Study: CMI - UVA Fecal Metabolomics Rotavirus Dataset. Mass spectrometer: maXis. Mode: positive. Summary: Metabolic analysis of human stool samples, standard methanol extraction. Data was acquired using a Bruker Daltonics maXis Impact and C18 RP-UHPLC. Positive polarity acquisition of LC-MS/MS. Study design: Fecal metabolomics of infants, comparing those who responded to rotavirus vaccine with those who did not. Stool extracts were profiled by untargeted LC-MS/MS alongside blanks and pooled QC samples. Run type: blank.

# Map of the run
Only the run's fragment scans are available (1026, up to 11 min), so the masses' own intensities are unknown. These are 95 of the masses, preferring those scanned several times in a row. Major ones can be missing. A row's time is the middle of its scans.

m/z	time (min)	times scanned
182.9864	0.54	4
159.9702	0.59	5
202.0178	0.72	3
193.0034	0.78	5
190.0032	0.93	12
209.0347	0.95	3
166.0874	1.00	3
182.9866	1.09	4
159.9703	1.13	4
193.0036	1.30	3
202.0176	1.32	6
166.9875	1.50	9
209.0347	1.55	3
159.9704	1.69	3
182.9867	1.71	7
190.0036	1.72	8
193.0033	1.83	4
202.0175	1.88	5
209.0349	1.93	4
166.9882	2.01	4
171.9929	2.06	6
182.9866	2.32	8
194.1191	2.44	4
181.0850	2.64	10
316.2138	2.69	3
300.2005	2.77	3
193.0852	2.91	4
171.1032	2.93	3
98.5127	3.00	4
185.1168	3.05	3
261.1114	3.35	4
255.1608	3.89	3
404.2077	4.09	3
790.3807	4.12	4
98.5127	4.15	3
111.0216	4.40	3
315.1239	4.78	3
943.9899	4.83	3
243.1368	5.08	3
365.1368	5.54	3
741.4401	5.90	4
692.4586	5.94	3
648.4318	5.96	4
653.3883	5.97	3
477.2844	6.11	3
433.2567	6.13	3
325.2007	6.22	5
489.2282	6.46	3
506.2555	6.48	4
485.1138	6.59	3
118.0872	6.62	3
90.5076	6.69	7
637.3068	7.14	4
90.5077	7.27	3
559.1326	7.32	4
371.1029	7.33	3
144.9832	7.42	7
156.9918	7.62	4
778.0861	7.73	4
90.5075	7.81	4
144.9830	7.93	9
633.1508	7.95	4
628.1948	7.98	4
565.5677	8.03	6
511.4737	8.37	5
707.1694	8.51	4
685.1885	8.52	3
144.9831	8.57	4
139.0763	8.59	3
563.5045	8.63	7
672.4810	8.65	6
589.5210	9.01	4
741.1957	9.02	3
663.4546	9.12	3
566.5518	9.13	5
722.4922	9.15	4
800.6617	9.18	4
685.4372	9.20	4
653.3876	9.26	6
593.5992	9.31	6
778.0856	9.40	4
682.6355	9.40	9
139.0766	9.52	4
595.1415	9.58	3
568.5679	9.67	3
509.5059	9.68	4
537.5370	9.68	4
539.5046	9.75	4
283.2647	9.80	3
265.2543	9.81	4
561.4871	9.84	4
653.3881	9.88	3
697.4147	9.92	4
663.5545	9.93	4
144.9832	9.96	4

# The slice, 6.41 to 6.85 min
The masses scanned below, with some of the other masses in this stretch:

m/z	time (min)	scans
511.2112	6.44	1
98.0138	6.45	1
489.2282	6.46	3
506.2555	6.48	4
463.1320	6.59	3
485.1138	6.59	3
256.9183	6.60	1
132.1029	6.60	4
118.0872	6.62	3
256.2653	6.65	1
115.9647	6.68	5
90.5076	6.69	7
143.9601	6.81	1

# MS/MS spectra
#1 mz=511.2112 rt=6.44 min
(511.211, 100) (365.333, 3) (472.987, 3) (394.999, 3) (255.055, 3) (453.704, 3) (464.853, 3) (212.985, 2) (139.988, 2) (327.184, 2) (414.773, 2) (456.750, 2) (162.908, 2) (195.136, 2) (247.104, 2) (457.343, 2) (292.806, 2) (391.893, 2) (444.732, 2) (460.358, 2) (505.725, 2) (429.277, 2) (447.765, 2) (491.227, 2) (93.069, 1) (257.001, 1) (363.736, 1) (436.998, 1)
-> Fragments with one fitting formula: 93.069 C7H9+. No confident formula. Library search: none.

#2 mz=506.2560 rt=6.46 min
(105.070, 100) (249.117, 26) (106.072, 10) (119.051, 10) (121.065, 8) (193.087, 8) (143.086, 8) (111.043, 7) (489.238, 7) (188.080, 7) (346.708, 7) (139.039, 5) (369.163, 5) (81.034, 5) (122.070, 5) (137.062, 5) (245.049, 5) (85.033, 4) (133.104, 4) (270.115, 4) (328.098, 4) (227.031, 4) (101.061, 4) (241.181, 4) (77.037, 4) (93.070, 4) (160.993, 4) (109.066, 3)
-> Best ion formula, uncertain: C30H36NO6+. This scan alone may not settle the call.
Assigned peaks:
81.034: C5H5O+
105.070: C8H9+
121.065: C8H9O+
139.039: C7H7O3+
143.086: C11H11+
193.087: C11H13O3+
249.117: C17H15NO+•
270.115: C16H16NO3+

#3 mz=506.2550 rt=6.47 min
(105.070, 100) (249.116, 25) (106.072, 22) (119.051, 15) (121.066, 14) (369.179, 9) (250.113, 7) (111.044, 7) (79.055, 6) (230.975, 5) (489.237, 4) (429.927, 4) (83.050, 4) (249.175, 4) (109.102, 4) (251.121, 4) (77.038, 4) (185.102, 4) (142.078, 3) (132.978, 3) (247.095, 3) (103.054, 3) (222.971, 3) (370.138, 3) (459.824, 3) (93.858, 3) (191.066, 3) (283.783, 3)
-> Fragments with one fitting formula: 121.066 C8H9O+, 105.070 C8H9+, 79.055 C6H7+. No confident formula. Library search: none.

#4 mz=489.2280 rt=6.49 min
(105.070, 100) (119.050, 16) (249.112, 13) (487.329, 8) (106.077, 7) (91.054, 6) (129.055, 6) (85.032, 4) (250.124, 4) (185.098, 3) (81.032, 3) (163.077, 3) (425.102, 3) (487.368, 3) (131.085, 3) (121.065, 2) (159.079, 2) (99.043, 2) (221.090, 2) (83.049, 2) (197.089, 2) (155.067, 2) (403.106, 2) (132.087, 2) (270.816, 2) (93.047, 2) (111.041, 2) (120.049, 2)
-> Fragments with one fitting formula: 105.070 C8H9+, 91.054 C7H7+. No confident formula. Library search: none.

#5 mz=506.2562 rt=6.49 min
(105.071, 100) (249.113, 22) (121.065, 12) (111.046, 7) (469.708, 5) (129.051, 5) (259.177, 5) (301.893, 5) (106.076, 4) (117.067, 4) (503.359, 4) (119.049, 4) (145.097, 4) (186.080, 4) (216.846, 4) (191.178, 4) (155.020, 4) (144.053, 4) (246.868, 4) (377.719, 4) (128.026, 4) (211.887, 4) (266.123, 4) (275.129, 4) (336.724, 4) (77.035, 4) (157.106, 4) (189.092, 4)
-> Best ion formula, uncertain: C30H36NO6+. This scan alone may not settle the call.
Chance of each structure for C30H32O6 [M+NH4]+:
Cc1ccc(C2OCC(C3OC(c4ccc(C)cc4)OC4COC(c5ccc(C)cc5)OC43)O2)cc1 0.12
none of these 0.88
Assigned peaks:
105.071: C8H9+
119.049: C8H7O+
121.065: C8H9O+
249.113: C14H17O4+

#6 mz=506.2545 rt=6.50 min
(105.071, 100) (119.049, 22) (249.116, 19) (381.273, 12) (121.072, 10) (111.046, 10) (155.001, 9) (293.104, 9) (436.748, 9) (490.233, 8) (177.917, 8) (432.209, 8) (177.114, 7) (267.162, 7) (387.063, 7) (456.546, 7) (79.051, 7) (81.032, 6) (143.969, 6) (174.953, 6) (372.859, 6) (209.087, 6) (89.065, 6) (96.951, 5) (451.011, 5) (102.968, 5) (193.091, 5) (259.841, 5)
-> Best ion formula, uncertain: C30H36NO6+. This scan alone may not settle the call.
Chance of each structure for C30H32O6 [M+NH4]+:
Cc1ccc(C2OCC(C3OC(c4ccc(C)cc4)OC4COC(c5ccc(C)cc5)OC43)O2)cc1 0.12
none of these 0.88
Assigned peaks:
105.071: C8H9+
119.049: C8H7O+
249.116: C17H15NO+•
293.104: C15H17O6+

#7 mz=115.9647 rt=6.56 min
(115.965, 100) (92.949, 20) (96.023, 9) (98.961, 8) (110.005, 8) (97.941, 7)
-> Reads as inorganic or metal-containing ion.

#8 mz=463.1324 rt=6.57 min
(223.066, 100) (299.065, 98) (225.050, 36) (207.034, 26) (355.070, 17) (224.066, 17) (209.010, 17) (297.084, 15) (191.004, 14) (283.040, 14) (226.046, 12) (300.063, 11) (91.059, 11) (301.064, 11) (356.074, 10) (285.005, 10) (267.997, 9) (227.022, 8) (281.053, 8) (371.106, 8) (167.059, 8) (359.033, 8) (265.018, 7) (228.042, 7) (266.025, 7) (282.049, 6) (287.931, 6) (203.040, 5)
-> Reads as siloxane background ion.

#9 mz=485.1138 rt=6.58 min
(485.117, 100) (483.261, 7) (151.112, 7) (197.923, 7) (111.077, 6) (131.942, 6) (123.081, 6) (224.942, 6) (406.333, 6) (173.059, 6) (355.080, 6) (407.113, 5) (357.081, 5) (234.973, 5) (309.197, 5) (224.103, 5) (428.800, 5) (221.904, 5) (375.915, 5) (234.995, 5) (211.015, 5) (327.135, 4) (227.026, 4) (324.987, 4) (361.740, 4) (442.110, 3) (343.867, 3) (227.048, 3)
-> Fragments with one fitting formula: 151.112 C10H15O+, 123.081 C8H11O+. No confident formula. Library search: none.

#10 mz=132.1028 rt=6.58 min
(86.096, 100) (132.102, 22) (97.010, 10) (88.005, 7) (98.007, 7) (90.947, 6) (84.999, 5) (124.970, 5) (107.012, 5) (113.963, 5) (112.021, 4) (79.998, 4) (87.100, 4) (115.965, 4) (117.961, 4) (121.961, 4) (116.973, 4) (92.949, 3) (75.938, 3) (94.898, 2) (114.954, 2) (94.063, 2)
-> [M+H]+ of C6H13NO2; a weak lead is Leucine, CC(C)CC(N)C(=O)O or something close to it. Class: Carboxylic acids and derivatives.
Assigned peaks:
86.096: C5H12N+ (CH2O2 lost)
132.102: precursor

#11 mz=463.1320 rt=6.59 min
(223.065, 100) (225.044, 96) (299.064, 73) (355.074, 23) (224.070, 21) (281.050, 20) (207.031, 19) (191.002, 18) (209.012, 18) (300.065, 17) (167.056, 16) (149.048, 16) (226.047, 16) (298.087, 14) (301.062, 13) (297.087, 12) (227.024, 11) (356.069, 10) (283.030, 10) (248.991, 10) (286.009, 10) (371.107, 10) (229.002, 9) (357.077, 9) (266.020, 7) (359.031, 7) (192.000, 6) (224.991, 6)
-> No confident formula. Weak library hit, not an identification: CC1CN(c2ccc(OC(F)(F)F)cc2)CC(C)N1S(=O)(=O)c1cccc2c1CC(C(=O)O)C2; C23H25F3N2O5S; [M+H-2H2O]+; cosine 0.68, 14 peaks.

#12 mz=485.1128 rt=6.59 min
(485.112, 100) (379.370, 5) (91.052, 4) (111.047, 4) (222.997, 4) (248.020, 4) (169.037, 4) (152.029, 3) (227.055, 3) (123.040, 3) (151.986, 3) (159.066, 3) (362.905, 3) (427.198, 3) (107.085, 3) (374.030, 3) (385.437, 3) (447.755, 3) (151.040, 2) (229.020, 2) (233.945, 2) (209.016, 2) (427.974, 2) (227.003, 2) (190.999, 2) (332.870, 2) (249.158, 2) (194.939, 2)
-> Best ion formula, uncertain: C23H21F3N2NaO3S+. Another ion of the same compound would help confirm this.
Assigned peaks:
107.085: C8H11+
151.040: C8H7O3+
169.037: C8H6N2NaO+
190.999: C4H6F3O3S+
233.945: C5F3NNaO3S+
248.020: C9H8F2NO3S+
374.030: C16H10F3N2NaO2S+•
485.112: precursor

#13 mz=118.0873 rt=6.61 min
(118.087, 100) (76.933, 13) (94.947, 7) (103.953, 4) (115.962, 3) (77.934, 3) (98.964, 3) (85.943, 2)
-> Ion formula C5H12NO2+; adduct and structure open. This scan alone may not settle the call.

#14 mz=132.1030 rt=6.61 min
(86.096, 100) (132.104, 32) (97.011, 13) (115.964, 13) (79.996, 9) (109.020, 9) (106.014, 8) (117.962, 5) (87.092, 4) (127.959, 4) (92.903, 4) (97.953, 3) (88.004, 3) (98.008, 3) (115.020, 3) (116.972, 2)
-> [M+H]+ of C6H13NO2; a weak lead is Leucine, CC(C)CC(N)C(=O)O or something close to it. Class: Carboxylic acids and derivatives.
Assigned peaks:
86.096: C5H12N+ (CH2O2 lost)
132.104: precursor

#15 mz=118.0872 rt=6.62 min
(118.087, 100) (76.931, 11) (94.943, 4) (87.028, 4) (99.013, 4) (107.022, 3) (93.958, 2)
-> Best ion formula, uncertain: C5H12NO2+. This scan alone may not settle the call.

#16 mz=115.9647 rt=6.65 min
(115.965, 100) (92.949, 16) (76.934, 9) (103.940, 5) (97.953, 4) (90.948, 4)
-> Reads as inorganic or metal-containing ion.

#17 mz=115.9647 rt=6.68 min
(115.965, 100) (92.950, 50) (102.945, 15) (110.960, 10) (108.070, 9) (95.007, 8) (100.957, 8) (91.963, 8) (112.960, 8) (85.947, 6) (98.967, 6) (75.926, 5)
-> Reads as inorganic or metal-containing ion. This scan alone may not settle the call.

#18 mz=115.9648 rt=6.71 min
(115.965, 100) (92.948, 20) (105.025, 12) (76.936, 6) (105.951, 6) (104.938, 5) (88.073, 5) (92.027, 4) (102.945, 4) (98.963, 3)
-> Reads as inorganic or metal-containing ion.

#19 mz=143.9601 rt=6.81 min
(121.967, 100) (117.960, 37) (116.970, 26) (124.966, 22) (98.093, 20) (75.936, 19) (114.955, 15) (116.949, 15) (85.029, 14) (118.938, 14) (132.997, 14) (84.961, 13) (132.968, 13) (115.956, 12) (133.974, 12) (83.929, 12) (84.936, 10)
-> Reads as inorganic or metal-containing ion.

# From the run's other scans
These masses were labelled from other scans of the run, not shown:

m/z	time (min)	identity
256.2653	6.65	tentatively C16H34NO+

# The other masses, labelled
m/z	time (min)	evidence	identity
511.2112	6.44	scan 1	unassigned
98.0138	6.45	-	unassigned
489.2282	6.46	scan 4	unassigned
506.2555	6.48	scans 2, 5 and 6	tentatively C30H36NO6+
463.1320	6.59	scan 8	probably a siloxane background ion
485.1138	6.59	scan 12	tentatively C23H21F3N2NaO3S+
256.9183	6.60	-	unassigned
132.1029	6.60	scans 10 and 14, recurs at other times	tentatively Leucine or an isomer, C6H13NO2 [M+H]+ (perhaps background, or a peak's tail)
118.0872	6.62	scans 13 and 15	probably C5H12NO2+
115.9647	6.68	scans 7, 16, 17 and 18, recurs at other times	probably an inorganic or metal-containing ion (perhaps background, or a peak's tail)
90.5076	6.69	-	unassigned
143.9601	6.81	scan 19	probably an inorganic or metal-containing ion